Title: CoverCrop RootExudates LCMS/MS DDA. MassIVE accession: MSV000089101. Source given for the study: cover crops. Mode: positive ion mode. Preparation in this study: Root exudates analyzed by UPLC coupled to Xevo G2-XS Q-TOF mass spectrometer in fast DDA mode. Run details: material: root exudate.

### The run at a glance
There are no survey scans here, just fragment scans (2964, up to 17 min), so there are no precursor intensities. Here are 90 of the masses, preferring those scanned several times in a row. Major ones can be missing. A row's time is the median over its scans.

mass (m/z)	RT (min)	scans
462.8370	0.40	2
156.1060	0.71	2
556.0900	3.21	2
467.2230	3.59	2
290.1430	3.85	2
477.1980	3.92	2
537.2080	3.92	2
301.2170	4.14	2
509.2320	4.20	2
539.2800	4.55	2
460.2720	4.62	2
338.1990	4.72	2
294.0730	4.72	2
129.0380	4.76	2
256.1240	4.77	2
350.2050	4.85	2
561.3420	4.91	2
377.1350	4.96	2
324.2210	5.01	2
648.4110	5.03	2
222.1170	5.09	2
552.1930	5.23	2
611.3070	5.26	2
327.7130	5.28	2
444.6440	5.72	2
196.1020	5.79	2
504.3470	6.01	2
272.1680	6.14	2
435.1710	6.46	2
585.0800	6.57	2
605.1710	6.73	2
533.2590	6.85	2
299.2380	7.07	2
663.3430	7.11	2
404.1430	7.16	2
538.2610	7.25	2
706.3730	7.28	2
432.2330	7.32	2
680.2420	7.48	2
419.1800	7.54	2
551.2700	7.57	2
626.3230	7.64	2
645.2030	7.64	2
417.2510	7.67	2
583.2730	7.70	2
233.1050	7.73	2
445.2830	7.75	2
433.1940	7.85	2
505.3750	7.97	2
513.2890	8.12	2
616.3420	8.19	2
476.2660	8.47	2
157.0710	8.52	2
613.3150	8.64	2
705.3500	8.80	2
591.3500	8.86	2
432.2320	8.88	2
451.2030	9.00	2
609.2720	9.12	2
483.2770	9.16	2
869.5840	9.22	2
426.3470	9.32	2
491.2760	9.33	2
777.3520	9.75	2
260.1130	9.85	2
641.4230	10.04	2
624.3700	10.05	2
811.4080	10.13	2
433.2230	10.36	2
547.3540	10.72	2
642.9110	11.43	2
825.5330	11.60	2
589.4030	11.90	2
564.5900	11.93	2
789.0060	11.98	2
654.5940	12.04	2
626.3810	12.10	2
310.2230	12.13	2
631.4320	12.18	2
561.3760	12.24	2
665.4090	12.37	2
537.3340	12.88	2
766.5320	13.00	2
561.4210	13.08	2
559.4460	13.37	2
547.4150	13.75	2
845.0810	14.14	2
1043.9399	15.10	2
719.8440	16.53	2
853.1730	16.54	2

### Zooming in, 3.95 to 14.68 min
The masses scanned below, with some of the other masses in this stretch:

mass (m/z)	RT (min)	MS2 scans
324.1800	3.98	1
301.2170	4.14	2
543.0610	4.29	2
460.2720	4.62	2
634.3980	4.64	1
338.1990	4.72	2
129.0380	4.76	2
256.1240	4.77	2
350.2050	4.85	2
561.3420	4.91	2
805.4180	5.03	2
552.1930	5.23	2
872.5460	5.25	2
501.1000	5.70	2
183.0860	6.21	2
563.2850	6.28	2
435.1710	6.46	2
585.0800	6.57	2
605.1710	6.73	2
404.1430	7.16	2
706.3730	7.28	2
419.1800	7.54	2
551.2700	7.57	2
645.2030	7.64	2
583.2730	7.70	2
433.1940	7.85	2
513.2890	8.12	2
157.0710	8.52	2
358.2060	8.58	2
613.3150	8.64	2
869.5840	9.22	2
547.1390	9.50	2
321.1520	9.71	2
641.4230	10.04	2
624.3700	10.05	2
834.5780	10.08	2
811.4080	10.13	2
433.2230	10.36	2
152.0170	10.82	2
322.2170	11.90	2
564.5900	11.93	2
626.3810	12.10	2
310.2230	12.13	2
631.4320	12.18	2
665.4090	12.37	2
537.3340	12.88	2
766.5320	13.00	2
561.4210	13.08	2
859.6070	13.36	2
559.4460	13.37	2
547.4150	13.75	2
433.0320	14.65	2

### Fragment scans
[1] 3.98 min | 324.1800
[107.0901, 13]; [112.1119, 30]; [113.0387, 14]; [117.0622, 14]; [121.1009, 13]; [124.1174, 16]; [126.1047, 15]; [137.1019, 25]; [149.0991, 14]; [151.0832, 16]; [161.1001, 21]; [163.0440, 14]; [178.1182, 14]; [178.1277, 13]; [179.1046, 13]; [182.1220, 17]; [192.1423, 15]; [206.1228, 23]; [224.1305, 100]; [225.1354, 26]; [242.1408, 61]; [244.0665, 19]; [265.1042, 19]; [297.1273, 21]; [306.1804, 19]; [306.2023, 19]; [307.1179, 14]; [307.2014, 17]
Best ion formula, uncertain: C17H26NO5+. The call may need more than this one scan. Some main peaks are unassigned, so the spectrum may be mixed.

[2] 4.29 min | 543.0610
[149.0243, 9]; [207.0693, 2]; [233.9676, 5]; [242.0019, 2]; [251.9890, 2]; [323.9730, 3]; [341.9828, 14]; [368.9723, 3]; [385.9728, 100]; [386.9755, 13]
Likely inorganic or metal-containing ion.

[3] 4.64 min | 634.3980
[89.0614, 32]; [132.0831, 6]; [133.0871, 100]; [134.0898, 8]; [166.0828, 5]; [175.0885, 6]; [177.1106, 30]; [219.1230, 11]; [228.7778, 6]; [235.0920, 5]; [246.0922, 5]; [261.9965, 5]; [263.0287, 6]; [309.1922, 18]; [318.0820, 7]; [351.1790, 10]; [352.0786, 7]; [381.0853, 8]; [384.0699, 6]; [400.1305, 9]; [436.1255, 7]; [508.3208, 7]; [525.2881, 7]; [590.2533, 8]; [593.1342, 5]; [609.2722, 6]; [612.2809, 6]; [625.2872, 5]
Best ion formula, uncertain: C28H60NO14+.
Assigned peaks:
  318.0820 = C12H16NO9+
  309.1922 = C14H29O7+
  246.0922 = C17H12NO+
  219.1230 = C10H19O5+
  177.1106 = C8H17O4+
  133.0871 = C6H13O3+

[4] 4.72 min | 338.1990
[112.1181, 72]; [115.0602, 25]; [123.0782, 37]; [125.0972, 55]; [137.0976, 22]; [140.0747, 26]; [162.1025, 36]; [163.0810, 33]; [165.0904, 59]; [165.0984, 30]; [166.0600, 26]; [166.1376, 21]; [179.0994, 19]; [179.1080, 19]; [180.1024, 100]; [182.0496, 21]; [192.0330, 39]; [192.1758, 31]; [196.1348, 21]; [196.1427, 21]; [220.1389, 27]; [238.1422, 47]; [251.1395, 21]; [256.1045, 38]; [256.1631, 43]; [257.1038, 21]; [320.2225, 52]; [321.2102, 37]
Best ion formula, uncertain: C18H28NO5+. Some main peaks are unassigned, so the spectrum may be mixed.

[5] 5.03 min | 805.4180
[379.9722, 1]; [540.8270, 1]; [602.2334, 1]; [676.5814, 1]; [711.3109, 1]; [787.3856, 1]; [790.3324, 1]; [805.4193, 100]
Best ion formula, uncertain: C34H70KO18+. Another ion of the same compound would help confirm this.

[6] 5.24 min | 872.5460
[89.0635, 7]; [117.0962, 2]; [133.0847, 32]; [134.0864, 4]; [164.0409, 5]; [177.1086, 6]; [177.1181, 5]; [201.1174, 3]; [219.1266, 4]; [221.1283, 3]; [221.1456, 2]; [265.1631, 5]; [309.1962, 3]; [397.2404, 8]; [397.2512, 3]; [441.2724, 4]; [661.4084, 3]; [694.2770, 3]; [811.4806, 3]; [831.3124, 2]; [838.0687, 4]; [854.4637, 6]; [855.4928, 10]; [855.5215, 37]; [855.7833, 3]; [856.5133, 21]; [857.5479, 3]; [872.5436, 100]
Best ion formula, uncertain: C38H82NO20+. This scan alone may not settle the call.
Assigned peaks:
  872.5436 = precursor
  856.5133 = C37H78NO20+
  855.5215 = C38H79O20+
  397.2512 = C29H33O+
  265.1631 = C12H25O6+
  133.0847 = C6H13O3+

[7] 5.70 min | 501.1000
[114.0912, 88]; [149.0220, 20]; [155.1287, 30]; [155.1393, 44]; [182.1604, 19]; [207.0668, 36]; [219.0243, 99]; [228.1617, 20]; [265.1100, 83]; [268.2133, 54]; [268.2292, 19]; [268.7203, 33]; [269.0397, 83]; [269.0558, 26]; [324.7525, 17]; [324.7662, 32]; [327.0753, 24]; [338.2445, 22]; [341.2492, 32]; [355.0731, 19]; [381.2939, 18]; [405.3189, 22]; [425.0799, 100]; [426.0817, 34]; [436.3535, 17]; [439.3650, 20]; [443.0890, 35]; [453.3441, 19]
Best ion formula, uncertain: C22H22NaO12+. This scan alone may not settle the call.

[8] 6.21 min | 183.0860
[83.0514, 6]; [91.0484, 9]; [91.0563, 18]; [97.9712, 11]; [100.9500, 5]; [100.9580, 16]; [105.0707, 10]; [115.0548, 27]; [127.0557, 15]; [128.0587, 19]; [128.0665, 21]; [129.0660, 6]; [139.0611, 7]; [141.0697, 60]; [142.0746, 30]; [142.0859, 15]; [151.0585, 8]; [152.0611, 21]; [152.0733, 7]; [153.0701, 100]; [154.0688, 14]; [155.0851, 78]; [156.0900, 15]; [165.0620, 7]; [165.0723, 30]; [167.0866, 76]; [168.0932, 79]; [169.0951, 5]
Best ion formula, uncertain: C6H15O6+. Some main peaks are unassigned, so the spectrum may be mixed.

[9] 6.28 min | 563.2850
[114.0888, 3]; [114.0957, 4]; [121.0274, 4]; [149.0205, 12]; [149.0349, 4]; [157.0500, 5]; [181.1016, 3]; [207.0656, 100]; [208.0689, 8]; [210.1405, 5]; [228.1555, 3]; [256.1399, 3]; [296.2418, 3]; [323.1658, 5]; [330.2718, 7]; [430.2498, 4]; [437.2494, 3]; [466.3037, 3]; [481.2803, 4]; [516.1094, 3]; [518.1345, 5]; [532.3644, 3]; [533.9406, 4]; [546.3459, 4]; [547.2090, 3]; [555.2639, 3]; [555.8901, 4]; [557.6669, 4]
Best ion formula, uncertain: C30H43O10+.
Assigned peaks:
  323.1658 = C21H23O3+
  207.0656 = C11H11O4+
  157.0500 = C7H9O4+

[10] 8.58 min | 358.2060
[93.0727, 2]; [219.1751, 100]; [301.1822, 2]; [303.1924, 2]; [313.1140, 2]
Best ion formula, uncertain: C18H32NO4S+.
Assigned peaks:
  219.1751 = C15H23O+

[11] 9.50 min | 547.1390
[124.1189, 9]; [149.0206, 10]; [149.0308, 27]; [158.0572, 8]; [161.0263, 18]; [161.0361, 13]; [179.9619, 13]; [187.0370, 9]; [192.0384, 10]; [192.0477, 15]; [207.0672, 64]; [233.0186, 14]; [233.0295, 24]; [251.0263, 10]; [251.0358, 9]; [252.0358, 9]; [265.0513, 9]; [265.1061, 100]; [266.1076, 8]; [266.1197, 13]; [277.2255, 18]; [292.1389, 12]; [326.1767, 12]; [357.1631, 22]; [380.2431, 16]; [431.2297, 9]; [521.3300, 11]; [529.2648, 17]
Best ion formula, uncertain: C25H26Cl2FN6O3+.
Assigned peaks:
  292.1389 = C13H18N5O3+
  158.0572 = C5H8N3O3+
Structure candidates for C25H25Cl2FN6O3 [M+H]+, most likely first:
  CC(=O)c1nn(CC(=O)N2CC(F)CC2C(=O)NCC2CC2(Cl)Cl)c2ccc(-c3cnc(C)nc3)cc12, p=0.21
  not listed, p=0.79

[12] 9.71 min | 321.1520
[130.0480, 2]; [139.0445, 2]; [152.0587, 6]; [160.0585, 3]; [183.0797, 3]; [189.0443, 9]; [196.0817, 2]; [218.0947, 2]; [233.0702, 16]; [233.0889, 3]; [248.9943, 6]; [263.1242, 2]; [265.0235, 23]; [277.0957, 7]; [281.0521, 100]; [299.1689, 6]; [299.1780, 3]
Likely siloxane background ion.

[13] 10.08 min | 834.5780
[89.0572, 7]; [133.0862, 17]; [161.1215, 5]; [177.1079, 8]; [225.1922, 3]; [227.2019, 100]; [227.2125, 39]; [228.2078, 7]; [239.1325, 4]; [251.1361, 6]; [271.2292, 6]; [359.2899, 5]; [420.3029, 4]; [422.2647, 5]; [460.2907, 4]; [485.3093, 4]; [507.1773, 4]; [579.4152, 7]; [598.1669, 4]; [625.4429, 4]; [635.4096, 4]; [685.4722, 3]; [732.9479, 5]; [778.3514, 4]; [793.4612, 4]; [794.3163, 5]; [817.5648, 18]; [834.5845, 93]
[M+NH4]+ of C40H80O16; a weak lead is CCCCCCCCCCCC(=O)OCCOCCOCCOCCOCCOCCOCCOCCOCCOCCOCCOCCOCCOCCO or something close to it. This scan alone may not settle the call.
Assigned peaks:
  834.5845 = precursor
  227.2019 = C14H27O2+
  133.0862 = C6H13O3+

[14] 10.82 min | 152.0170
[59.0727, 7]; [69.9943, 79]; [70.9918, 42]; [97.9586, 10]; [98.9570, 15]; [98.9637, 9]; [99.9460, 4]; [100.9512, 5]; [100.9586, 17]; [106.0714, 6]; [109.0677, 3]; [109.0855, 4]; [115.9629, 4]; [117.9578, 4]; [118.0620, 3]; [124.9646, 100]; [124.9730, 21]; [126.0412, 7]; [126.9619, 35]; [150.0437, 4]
Likely inorganic or metal-containing ion.

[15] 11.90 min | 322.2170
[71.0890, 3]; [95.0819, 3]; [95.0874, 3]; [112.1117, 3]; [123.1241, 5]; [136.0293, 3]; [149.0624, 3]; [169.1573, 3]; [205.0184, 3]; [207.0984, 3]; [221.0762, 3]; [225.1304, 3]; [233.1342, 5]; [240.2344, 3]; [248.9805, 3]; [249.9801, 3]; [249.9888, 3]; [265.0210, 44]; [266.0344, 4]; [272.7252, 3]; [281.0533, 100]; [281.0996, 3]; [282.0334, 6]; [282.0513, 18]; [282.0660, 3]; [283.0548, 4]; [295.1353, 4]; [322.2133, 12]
Likely siloxane background ion.

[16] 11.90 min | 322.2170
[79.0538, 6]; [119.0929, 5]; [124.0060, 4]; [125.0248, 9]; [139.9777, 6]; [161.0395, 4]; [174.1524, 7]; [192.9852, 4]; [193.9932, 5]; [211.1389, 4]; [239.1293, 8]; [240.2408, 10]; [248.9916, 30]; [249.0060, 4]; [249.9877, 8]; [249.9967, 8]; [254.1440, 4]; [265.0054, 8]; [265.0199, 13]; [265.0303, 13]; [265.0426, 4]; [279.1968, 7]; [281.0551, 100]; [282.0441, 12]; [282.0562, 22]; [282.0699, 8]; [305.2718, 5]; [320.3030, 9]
Likely siloxane background ion. This scan alone may not settle the call.

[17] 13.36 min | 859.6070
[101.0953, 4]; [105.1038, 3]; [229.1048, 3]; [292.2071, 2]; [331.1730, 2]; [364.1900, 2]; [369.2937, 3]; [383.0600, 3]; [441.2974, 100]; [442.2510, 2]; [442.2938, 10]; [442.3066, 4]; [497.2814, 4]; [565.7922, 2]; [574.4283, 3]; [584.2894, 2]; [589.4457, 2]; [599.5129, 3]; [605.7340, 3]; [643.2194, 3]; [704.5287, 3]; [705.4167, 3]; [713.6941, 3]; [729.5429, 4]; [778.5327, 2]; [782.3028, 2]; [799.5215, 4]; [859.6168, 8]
Ion formula C52H84NaO8+; adduct and structure open. This scan alone may not settle the call.

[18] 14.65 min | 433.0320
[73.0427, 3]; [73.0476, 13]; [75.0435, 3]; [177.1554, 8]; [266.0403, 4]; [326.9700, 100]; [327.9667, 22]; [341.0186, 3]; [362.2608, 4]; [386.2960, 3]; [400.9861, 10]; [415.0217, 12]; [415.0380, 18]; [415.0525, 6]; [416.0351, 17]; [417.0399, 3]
Likely inorganic or metal-containing ion. This scan alone may not settle the call.

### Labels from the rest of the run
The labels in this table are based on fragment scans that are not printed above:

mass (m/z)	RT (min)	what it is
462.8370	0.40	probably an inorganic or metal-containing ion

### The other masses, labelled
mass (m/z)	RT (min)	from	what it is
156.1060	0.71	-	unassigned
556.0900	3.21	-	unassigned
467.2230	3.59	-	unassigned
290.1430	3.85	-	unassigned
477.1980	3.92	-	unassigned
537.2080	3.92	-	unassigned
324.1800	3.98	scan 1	tentatively C17H26NO5+ (the spectrum may be mixed)
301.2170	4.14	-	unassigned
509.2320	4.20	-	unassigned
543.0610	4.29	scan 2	probably an inorganic or metal-containing ion
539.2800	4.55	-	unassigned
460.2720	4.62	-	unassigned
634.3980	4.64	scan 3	tentatively C28H60NO14+
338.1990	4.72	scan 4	tentatively C18H28NO5+ (the spectrum may be mixed)
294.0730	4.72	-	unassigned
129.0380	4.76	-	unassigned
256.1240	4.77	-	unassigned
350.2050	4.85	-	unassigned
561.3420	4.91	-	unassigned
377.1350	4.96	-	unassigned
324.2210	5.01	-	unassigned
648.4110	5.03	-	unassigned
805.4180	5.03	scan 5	tentatively C34H70KO18+
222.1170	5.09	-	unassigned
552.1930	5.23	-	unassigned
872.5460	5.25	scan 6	tentatively C38H82NO20+
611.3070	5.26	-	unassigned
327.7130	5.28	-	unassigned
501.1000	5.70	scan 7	tentatively C22H22NaO12+
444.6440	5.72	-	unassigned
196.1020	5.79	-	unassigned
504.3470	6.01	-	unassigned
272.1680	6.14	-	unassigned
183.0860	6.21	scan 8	tentatively C6H15O6+ (the spectrum may be mixed)
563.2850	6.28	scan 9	tentatively C30H43O10+
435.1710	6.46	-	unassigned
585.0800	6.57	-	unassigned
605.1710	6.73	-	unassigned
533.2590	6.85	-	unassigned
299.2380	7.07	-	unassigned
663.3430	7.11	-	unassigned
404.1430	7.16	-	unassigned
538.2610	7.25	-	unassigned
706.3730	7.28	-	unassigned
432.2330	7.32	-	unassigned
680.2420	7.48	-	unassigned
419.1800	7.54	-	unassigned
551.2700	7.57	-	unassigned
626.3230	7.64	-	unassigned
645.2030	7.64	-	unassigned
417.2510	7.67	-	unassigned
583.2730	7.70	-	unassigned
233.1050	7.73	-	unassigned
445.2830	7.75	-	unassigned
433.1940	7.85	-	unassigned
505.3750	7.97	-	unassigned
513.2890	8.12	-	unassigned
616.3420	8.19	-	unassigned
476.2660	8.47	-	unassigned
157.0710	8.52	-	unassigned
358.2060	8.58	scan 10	tentatively C18H32NO4S+
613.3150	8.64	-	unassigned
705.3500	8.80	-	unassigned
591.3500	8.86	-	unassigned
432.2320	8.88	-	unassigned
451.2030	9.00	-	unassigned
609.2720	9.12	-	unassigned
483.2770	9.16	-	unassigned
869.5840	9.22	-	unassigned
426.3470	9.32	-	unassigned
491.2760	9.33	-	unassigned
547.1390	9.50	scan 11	tentatively C25H26Cl2FN6O3+
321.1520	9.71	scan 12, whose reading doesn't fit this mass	unassigned
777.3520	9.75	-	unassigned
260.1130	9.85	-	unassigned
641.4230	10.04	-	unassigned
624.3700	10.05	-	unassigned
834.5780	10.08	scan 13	tentatively CCCCCCCCCCCC(=O)OCCOCCOCCOCCOCCOCCOCCOCCOCCOCCOCCOCCOCCOCCO or an isomer, C40H80O16 [M+NH4]+, usually a lab contaminant
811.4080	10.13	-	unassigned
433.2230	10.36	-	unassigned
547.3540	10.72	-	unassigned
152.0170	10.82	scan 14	probably an inorganic or metal-containing ion
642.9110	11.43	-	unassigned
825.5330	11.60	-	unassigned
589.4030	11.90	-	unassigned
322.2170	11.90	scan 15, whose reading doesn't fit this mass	unassigned
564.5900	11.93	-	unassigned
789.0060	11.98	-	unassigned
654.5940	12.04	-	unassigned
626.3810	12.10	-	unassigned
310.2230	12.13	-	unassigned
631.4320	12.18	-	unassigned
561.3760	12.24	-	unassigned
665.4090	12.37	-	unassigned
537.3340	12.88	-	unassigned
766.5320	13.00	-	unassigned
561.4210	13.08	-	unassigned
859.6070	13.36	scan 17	probably C52H84NaO8+
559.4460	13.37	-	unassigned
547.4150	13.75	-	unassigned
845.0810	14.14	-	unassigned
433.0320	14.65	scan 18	probably an inorganic or metal-containing ion
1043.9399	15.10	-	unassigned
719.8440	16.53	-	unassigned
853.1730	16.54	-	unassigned